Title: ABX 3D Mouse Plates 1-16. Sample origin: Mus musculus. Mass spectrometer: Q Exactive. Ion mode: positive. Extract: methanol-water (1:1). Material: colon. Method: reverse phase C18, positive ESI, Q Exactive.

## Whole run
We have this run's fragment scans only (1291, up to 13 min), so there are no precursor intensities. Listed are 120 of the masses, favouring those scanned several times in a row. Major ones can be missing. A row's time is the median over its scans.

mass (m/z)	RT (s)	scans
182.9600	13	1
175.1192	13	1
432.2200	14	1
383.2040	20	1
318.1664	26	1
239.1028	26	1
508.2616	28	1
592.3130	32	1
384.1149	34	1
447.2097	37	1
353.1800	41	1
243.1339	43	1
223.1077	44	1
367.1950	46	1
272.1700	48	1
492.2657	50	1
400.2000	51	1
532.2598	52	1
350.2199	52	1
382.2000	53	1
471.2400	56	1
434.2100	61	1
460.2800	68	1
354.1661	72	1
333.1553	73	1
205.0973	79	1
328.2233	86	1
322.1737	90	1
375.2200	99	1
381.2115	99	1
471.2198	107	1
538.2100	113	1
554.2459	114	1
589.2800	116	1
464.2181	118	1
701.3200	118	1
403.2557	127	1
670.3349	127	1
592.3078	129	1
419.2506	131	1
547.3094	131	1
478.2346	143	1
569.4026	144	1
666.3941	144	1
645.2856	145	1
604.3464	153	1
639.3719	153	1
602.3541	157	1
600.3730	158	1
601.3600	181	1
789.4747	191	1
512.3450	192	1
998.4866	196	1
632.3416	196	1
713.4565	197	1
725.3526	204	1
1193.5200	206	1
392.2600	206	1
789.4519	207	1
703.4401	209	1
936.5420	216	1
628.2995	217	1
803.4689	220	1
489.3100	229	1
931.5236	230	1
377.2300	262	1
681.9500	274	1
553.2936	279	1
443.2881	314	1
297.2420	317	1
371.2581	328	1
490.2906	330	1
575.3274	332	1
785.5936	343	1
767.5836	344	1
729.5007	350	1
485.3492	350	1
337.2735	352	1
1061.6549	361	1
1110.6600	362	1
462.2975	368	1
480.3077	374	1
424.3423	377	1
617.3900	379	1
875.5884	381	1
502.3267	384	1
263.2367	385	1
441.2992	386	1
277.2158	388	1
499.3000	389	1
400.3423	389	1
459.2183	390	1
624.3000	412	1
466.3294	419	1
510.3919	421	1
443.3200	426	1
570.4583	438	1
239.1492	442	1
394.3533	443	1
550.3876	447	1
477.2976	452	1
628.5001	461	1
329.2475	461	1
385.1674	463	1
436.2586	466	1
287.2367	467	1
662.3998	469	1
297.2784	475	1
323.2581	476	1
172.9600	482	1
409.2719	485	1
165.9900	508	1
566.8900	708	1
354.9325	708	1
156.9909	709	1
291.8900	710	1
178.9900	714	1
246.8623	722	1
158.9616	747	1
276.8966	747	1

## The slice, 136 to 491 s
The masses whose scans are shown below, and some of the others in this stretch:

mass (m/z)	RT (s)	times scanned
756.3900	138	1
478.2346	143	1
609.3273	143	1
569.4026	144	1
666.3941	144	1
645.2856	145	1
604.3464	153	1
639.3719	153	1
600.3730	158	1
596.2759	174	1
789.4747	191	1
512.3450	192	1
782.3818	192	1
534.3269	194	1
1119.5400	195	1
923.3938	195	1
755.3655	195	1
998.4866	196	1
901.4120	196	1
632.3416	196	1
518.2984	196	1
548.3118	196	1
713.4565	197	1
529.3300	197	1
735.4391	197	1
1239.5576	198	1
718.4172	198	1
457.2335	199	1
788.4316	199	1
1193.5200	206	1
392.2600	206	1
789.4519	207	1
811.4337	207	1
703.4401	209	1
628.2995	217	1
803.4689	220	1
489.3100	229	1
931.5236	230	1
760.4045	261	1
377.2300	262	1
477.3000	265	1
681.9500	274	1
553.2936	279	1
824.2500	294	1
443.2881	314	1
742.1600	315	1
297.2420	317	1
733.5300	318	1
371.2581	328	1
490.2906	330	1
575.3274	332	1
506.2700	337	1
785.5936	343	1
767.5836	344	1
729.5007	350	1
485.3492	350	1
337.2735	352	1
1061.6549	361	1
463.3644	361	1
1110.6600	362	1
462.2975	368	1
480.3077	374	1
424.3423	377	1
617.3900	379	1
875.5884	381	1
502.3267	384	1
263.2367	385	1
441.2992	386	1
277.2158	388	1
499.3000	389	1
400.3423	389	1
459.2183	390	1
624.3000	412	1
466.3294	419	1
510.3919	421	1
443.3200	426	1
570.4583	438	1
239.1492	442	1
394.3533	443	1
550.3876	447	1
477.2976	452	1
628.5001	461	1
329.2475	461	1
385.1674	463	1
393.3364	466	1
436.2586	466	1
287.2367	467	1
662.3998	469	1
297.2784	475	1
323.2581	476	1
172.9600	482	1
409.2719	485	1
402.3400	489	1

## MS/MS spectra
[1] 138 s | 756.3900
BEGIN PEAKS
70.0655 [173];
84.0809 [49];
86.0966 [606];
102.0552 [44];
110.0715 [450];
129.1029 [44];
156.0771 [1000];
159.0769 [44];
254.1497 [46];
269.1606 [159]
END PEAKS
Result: Ion C32H54N9O12+, likely [M+H]+ of C32H53N9O12; structure open. Likely class: Polypeptides.
Peak formulas, by exact mass:
  254.1497: C12H20N3O3+
  159.0769: C6H11N2O3+
  156.0771: C6H10N3O2+
  129.1029: C6H13N2O+
  110.0715: C5H8N3+
  102.0552: C4H8NO2+
  86.0966: C5H12N+
  84.0809: C5H10N+
  70.0655: C4H8N+

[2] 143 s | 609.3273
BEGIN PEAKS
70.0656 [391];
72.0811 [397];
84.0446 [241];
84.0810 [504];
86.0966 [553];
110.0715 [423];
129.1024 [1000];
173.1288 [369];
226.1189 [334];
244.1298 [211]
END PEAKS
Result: The ion is C28H45N6O9+.
Peak formulas, by exact mass:
  244.1298: C10H18N3O4+
  226.1189: C10H16N3O3+
  173.1288: C8H17N2O2+
  129.1024: C6H13N2O+
  110.0715: C5H8N3+
  86.0966: C5H12N+
  84.0810: C5H10N+
  84.0446: C4H6NO+
  72.0811: C4H10N+
  70.0656: C4H8N+

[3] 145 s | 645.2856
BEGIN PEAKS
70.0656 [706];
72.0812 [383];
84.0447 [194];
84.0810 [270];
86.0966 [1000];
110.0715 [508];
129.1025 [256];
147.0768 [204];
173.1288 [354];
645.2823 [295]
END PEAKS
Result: Ion C28H42N6NaO10+, likely [M+Na]+ of C28H42N6O10; structure open. Likely class: Polypeptides. Another ion of the same compound would help confirm this.
Peak formulas, by exact mass:
  645.2823: C28H42N6NaO10+ precursor
  173.1288: C8H17N2O2+
  147.0768: C5H11N2O3+
  129.1025: C6H13N2O+
  110.0715: C5H8N3+
  86.0966: C5H12N+
  84.0810: C5H10N+
  84.0447: C4H6NO+
  72.0812: C4H10N+
  70.0656: C4H8N+

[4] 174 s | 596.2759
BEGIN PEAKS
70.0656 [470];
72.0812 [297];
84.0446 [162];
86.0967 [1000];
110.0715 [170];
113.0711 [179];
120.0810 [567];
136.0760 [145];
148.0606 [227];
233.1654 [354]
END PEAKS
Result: Ion C27H42N5O8S+, likely [M+H]+ of C27H41N5O8S; structure open. Likely class: Polypeptides.
Peak formulas, by exact mass:
  233.1654: C14H21N2O+
  148.0606: C5H10NO4+
  136.0760: C8H10NO+
  120.0810: C8H10N+
  113.0711: C5H9N2O+
  110.0715: C5H8N3+
  86.0967: C5H12N+
  84.0446: C4H6NO+
  72.0812: C4H10N+
  70.0656: C4H8N+

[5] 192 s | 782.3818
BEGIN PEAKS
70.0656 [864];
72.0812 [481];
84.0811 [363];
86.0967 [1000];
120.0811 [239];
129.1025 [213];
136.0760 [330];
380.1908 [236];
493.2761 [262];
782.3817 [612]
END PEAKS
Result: Tentative composition C35H53N9NaO10+. Another ion of the same compound would help confirm this.
Peak formulas, by exact mass:
  782.3817: C35H53N9NaO10+ precursor
  136.0760: C8H10NO+
  129.1025: C6H13N2O+
  120.0811: C8H10N+
  86.0967: C5H12N+
  84.0811: C5H10N+
  72.0812: C4H10N+
  70.0656: C4H8N+

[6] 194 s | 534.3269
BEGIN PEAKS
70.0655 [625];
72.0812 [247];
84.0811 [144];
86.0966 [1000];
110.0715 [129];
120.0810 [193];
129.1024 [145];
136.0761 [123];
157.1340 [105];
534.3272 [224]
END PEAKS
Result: Ion C25H45N5NaO6+, likely [M+Na]+ of C25H45N5O6; structure open. Another ion of the same compound would help confirm this.
Peak formulas, by exact mass:
  534.3272: C25H45N5NaO6+ precursor
  157.1340: C8H17N2O+
  136.0761: C8H10NO+
  129.1024: C6H13N2O+
  120.0810: C8H10N+
  110.0715: C5H8N3+
  86.0966: C5H12N+
  84.0811: C5H10N+
  72.0812: C4H10N+
  70.0655: C4H8N+

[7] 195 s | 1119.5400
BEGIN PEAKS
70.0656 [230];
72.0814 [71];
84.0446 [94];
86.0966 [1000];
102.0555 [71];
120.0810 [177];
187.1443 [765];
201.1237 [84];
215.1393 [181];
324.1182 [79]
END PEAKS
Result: By mass alone: 120.0810 C8H10N+, 102.0555 C4H8NO2+, 86.0966 C5H12N+, 84.0446 C4H6NO+, 72.0814 C4H10N+, 70.0656 C4H8N+.

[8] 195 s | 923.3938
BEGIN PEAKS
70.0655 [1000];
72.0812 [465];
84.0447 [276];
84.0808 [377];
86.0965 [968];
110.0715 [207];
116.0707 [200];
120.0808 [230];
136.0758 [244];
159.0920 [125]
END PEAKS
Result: By mass alone: 159.0920 C10H11N2+, 136.0758 C8H10NO+, 120.0808 C8H10N+, 116.0707 C5H10NO2+, 110.0715 C5H8N3+, 86.0965 C5H12N+, 84.0808 C5H10N+, 84.0447 C4H6NO+, 72.0812 C4H10N+, 70.0655 C4H8N+.

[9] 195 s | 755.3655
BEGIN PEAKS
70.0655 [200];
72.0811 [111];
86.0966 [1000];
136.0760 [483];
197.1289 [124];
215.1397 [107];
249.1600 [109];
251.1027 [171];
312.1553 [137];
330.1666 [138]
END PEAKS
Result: Ion C34H55N6O11S+, likely [M+H]+ of C34H54N6O11S; structure open.
Peak formulas, by exact mass:
  330.1666: C14H24N3O6+
  312.1553: C14H22N3O5+
  251.1027: C12H15N2O4+
  249.1600: C14H21N2O2+
  215.1397: C10H19N2O3+
  197.1289: C10H17N2O2+
  136.0760: C8H10NO+
  86.0966: C5H12N+
  72.0811: C4H10N+
  70.0655: C4H8N+

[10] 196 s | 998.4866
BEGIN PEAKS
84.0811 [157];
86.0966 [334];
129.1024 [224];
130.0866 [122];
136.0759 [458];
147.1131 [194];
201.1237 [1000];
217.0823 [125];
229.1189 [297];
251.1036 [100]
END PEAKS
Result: Tentative composition C44H72N9O15S+. Likely class: Polypeptides.
Peak formulas, by exact mass:
  201.1237: C9H17N2O3+
  147.1131: C6H15N2O2+
  136.0759: C8H10NO+
  130.0866: C6H12NO2+
  129.1024: C6H13N2O+
  86.0966: C5H12N+
  84.0811: C5H10N+

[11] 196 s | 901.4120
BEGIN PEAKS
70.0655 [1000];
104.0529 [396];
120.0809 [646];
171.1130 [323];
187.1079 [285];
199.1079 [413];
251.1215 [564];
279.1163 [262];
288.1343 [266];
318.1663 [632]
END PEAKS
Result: Tentative composition C42H61N8O12S+.
Peak formulas, by exact mass:
  318.1663: C13H24N3O6+
  187.1079: C8H15N2O3+
  171.1130: C8H15N2O2+
  120.0809: C8H10N+
  104.0529: C4H10NS+
  70.0655: C4H8N+
Ranked candidates for C42H60N8O12S [M+H]+:
  CSCCC(N)C(=O)NC(Cc1ccccc1)C(=O)NC(C)C(=O)NC(CO)C(=O)NC(Cc1ccccc1)C(=O)N1CCCC1C(=O)NC(C(=O)NC(C(=O)O)C(C)O)C(C)O (in silico) (0.12)
  none of these (0.88)

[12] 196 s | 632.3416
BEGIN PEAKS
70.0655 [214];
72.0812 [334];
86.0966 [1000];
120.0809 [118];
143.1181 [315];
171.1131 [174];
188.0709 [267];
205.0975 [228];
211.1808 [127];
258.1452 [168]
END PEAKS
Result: Tentative composition C30H46N7O8+.
Peak formulas, by exact mass:
  258.1452: C11H20N3O4+
  211.1808: C12H23N2O+
  205.0975: C11H13N2O2+
  188.0709: C11H10NO2+
  171.1131: C8H15N2O2+
  143.1181: C7H15N2O+
  120.0809: C8H10N+
  86.0966: C5H12N+
  72.0812: C4H10N+
  70.0655: C4H8N+

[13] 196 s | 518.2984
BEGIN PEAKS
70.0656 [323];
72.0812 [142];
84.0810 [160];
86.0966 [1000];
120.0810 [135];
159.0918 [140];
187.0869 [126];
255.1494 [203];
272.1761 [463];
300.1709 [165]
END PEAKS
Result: Ion C26H40N5O6+, likely [M+H]+ of C26H39N5O6; structure open. Likely class: Polypeptides.
Peak formulas, by exact mass:
  300.1709: C17H22N3O2+
  272.1761: C16H22N3O+
  255.1494: C16H19N2O+
  187.0869: C11H11N2O+
  159.0918: C10H11N2+
  120.0810: C8H10N+
  86.0966: C5H12N+
  84.0810: C5H10N+
  72.0812: C4H10N+
  70.0656: C4H8N+

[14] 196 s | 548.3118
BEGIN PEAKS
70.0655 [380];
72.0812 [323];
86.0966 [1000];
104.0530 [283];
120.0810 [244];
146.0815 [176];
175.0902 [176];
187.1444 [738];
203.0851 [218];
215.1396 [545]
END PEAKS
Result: By mass alone: 146.0815 C6H12NO3+, 120.0810 C8H10N+, 86.0966 C5H12N+, 72.0812 C4H10N+, 70.0655 C4H8N+. Formula candidates: C32H42N3O5+, score 0.26.

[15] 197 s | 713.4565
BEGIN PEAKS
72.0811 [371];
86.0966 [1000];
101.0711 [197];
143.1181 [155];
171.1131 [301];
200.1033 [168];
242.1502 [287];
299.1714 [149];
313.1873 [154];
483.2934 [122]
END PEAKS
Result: Tentative composition C33H61N8O9+.
Peak formulas, by exact mass:
  483.2934: C22H39N6O6+
  242.1502: C11H20N3O3+
  200.1033: C8H14N3O3+
  171.1131: C8H15N2O2+
  143.1181: C7H15N2O+
  101.0711: C4H9N2O+
  86.0966: C5H12N+
  72.0811: C4H10N+

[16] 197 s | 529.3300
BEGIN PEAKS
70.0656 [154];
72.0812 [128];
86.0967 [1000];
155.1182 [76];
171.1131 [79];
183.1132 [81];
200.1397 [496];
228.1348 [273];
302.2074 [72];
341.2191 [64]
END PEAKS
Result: Tentative composition C27H49N2O6S+. This spectrum alone may not be enough to confirm it.
Peak formulas, by exact mass:
  183.1132: C9H15N2O2+
  171.1131: C8H15N2O2+
  155.1182: C8H15N2O+
  86.0967: C5H12N+
  72.0812: C4H10N+
  70.0656: C4H8N+

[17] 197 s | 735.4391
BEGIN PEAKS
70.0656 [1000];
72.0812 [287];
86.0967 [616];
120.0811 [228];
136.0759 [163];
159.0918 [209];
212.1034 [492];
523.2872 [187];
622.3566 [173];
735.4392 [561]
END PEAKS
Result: By mass alone: 159.0918 C10H11N2+, 136.0759 C8H10NO+, 120.0811 C8H10N+, 86.0967 C5H12N+, 72.0812 C4H10N+, 70.0656 C4H8N+.

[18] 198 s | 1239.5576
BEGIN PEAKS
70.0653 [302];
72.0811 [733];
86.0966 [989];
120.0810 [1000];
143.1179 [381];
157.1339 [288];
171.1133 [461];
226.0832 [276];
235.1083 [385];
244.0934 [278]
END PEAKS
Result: By mass alone: 171.1133 C8H15N2O2+, 157.1339 C8H17N2O+, 143.1179 C7H15N2O+, 120.0810 C8H10N+, 86.0966 C5H12N+, 72.0811 C4H10N+, 70.0653 C4H8N+.

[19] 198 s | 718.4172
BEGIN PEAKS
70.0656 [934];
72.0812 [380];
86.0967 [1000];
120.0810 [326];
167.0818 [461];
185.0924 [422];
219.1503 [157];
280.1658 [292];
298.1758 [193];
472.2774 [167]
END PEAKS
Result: Ion C35H56N7O9+, likely [M+H]+ of C35H55N7O9; structure open.
Peak formulas, by exact mass:
  472.2774: C21H38N5O7+
  298.1758: C14H24N3O4+
  280.1658: C14H22N3O3+
  219.1503: C13H19N2O+
  185.0924: C8H13N2O3+
  167.0818: C8H11N2O2+
  120.0810: C8H10N+
  86.0967: C5H12N+
  72.0812: C4H10N+
  70.0656: C4H8N+

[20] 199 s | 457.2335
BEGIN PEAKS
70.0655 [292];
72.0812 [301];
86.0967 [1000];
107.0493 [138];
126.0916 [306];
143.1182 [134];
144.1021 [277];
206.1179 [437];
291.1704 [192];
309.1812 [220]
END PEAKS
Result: Formula candidates: C25H33N2O6+, score 0.69. Under C25H33N2O6+: peaks explained: 309.1812 C16H25N2O4+, 291.1704 C16H23N2O3+, 206.1179 C12H16NO2+, 144.1021 C7H14NO2+, 143.1182 C7H15N2O+, 126.0916 C7H12NO+, 107.0493 C7H7O+, 86.0967 C5H12N+, 72.0812 C4H10N+, 70.0655 C4H8N+.

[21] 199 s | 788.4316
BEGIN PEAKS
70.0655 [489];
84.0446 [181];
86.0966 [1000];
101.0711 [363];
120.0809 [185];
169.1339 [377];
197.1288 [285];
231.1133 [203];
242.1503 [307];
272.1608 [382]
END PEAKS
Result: Ion C37H58N9O10+, likely [M+H]+ of C37H57N9O10; structure open.
Peak formulas, by exact mass:
  272.1608: C12H22N3O4+
  242.1503: C11H20N3O3+
  231.1133: C13H15N2O2+
  197.1288: C10H17N2O2+
  169.1339: C9H17N2O+
  120.0809: C8H10N+
  101.0711: C4H9N2O+
  86.0966: C5H12N+
  84.0446: C4H6NO+
  70.0655: C4H8N+

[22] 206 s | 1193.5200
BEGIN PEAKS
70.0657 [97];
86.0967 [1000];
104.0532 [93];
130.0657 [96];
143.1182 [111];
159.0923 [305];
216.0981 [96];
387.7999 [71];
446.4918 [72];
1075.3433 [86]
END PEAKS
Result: By mass alone: 159.0923 C10H11N2+, 143.1182 C7H15N2O+, 130.0657 C9H8N+, 86.0967 C5H12N+, 70.0657 C4H8N+.

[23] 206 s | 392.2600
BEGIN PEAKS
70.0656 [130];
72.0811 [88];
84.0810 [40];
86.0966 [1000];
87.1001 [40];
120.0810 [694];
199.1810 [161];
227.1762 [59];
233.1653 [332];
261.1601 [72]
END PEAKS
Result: By mass alone: 120.0810 C8H10N+, 86.0966 C5H12N+, 72.0811 C4H10N+, 70.0656 C4H8N+.

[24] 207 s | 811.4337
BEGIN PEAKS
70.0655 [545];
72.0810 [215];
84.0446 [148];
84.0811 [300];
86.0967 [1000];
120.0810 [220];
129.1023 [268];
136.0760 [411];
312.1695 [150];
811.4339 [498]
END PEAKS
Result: Ion C38H60N8NaO10+, likely [M+Na]+ of C38H60N8O10; structure open. Likely class: Polypeptides. Another ion of the same compound would help confirm this.
Peak formulas, by exact mass:
  811.4339: C38H60N8NaO10+ precursor
  136.0760: C8H10NO+
  129.1023: C6H13N2O+
  120.0810: C8H10N+
  86.0967: C5H12N+
  84.0811: C5H10N+
  84.0446: C4H6NO+
  72.0810: C4H10N+
  70.0655: C4H8N+

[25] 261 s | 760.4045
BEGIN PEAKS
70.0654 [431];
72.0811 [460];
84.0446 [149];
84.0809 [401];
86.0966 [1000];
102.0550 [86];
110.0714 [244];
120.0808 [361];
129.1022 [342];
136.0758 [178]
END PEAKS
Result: By mass alone: 136.0758 C8H10NO+, 129.1022 C6H13N2O+, 120.0808 C8H10N+, 110.0714 C5H8N3+, 102.0550 C4H8NO2+, 86.0966 C5H12N+, 84.0809 C5H10N+, 84.0446 C4H6NO+, 72.0811 C4H10N+, 70.0654 C4H8N+.

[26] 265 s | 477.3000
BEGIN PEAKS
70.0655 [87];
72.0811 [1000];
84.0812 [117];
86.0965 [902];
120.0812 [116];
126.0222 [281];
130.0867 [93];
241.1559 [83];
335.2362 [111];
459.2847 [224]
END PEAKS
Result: By mass alone: 130.0867 C6H12NO2+, 120.0812 C8H10N+, 86.0965 C5H12N+, 84.0812 C5H10N+, 72.0811 C4H10N+, 70.0655 C4H8N+.

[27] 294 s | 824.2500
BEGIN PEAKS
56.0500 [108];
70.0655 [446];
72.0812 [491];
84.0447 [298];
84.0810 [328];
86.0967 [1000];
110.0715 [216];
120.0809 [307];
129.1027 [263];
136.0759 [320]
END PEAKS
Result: By mass alone: 136.0759 C8H10NO+, 129.1027 C6H13N2O+, 120.0809 C8H10N+, 110.0715 C5H8N3+, 86.0967 C5H12N+, 84.0810 C5H10N+, 84.0447 C4H6NO+, 72.0812 C4H10N+, 70.0655 C4H8N+, 56.0500 C3H6N+.

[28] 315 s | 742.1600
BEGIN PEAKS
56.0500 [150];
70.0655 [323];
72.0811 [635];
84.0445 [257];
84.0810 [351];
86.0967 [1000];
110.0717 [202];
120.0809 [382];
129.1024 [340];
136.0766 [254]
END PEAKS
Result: By mass alone: 129.1024 C6H13N2O+, 120.0809 C8H10N+, 110.0717 C5H8N3+, 86.0967 C5H12N+, 84.0810 C5H10N+, 84.0445 C4H6NO+, 72.0811 C4H10N+, 70.0655 C4H8N+, 56.0500 C3H6N+.

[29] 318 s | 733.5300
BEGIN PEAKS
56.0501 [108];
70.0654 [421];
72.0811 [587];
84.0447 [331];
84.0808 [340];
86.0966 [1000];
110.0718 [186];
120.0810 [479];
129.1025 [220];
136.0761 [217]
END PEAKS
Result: By mass alone: 136.0761 C8H10NO+, 129.1025 C6H13N2O+, 120.0810 C8H10N+, 86.0966 C5H12N+, 84.0808 C5H10N+, 84.0447 C4H6NO+, 72.0811 C4H10N+, 70.0654 C4H8N+, 56.0501 C3H6N+.

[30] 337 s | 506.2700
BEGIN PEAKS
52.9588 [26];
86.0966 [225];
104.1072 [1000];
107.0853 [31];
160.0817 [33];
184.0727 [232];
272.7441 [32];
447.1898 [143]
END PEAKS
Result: By mass alone: 104.1072 C5H14NO+, 86.0966 C5H12N+.

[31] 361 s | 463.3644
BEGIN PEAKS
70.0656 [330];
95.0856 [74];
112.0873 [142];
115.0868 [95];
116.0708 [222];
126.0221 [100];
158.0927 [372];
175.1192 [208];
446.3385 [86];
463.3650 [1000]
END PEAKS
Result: Ion C26H47N4O3+, likely [M+H]+ of C26H46N4O3; structure open. Likely class: Carboxylic acids and derivatives.
Peak formulas, by exact mass:
  463.3650: C26H47N4O3+ precursor
  446.3385: C26H44N3O3+
  175.1192: C6H15N4O2+
  158.0927: C6H12N3O2+
  116.0708: C5H10NO2+
  115.0868: C5H11N2O+
  112.0873: C5H10N3+
  95.0856: C7H11+
  70.0656: C4H8N+

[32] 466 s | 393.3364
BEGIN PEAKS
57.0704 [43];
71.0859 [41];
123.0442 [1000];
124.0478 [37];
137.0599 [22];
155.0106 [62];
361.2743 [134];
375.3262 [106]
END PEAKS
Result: Ion C25H45O3+, likely [M+H]+ of C25H44O3; structure open.
Peak formulas, by exact mass:
  375.3262: C25H43O2+
  123.0442: C7H7O2+
  71.0859: C5H11+
  57.0704: C4H9+
Ranked candidates for C25H44O3 [M+H]+:
  5-(2-hydroxynonadecyl)benzene-1,3-diol, CCCCCCCCCCCCCCCCCC(O)Cc1cc(O)cc(O)c1 (in silico) (0.10)
  none of these (0.90)

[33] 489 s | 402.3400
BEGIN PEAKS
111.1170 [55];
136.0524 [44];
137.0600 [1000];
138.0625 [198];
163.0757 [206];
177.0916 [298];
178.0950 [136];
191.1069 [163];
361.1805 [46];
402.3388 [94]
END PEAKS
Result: By mass alone: 111.1170 C8H15+. Formula candidates: C23H48NO2S+, score 0.75. Top candidate: [M+H]+ of C23H47NO2S.

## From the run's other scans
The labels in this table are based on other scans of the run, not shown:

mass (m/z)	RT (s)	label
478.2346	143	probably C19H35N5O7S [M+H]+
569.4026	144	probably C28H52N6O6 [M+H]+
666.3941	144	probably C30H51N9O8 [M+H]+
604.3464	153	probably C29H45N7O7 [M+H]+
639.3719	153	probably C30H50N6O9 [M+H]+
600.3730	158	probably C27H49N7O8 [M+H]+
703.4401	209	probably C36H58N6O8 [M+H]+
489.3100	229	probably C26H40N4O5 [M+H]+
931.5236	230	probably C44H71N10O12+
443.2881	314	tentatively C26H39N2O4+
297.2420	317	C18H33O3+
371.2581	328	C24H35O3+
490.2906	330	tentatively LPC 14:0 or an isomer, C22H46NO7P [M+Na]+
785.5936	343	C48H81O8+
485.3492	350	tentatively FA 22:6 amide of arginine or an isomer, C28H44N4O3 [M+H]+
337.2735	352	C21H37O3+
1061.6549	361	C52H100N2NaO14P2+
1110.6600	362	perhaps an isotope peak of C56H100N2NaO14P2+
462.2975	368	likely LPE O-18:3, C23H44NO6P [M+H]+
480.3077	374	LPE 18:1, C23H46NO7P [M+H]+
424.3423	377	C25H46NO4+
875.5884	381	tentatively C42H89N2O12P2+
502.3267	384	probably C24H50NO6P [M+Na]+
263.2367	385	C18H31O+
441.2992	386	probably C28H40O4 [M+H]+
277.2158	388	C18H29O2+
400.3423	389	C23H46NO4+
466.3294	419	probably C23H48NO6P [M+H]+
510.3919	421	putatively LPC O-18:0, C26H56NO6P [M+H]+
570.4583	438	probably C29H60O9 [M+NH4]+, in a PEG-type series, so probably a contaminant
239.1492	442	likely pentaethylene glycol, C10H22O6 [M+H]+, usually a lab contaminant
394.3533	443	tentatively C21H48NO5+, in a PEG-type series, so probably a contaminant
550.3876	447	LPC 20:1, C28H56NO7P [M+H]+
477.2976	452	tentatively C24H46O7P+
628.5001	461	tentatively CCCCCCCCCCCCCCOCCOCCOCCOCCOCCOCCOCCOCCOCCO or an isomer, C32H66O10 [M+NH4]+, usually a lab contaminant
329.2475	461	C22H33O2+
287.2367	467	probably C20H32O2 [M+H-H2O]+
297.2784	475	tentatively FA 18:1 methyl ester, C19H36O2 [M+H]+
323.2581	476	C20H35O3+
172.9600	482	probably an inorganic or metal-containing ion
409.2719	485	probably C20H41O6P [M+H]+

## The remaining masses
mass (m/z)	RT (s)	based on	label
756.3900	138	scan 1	probably C32H53N9O12 [M+H]+
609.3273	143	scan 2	C28H45N6O9+
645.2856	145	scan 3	probably C28H42N6O10 [M+Na]+
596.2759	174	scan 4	probably C27H41N5O8S [M+H]+
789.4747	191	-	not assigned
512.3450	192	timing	probably [M+H]+ of the molecule that gives 534.3269 (C25H45N5O6)
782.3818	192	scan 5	tentatively C35H53N9NaO10+
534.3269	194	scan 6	probably C25H45N5O6 [M+Na]+
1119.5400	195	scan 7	not assigned
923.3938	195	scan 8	not assigned
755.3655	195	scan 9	probably C34H54N6O11S [M+H]+
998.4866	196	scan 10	tentatively C44H72N9O15S+
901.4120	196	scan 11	tentatively C42H61N8O12S+
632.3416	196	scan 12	tentatively C30H46N7O8+
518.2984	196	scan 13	probably C26H39N5O6 [M+H]+
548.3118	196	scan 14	not assigned
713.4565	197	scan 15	tentatively C33H61N8O9+
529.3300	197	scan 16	tentatively C27H49N2O6S+
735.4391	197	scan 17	not assigned
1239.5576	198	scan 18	not assigned
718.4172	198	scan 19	probably C35H55N7O9 [M+H]+
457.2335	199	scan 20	not assigned
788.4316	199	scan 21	probably C37H57N9O10 [M+H]+
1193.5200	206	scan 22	not assigned
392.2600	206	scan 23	not assigned
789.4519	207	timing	probably [M+H]+ of the molecule that gives 811.4337 (C38H60N8O10)
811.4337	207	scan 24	probably C38H60N8O10 [M+Na]+
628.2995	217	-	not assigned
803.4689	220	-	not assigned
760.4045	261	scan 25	not assigned
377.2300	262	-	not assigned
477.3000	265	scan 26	not assigned
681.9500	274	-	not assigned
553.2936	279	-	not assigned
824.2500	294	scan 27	not assigned
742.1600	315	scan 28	not assigned
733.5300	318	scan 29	not assigned
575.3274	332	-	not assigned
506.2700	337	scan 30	not assigned
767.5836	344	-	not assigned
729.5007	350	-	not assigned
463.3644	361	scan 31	probably C26H46N4O3 [M+H]+
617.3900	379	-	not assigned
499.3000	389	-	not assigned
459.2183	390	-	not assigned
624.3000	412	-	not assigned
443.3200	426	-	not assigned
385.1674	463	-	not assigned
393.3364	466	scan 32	probably C25H44O3 [M+H]+
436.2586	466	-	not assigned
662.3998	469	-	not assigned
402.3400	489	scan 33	not assigned

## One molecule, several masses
- At 194 s, 2 masses probably come from one molecule, C25H45N5O6: 534.3269 [M+Na]+ and 512.3450 [M+H]+.
- At 207 s, 2 masses probably come from one molecule, C38H60N8O10: 811.4337 [M+Na]+ and 789.4519 [M+H]+.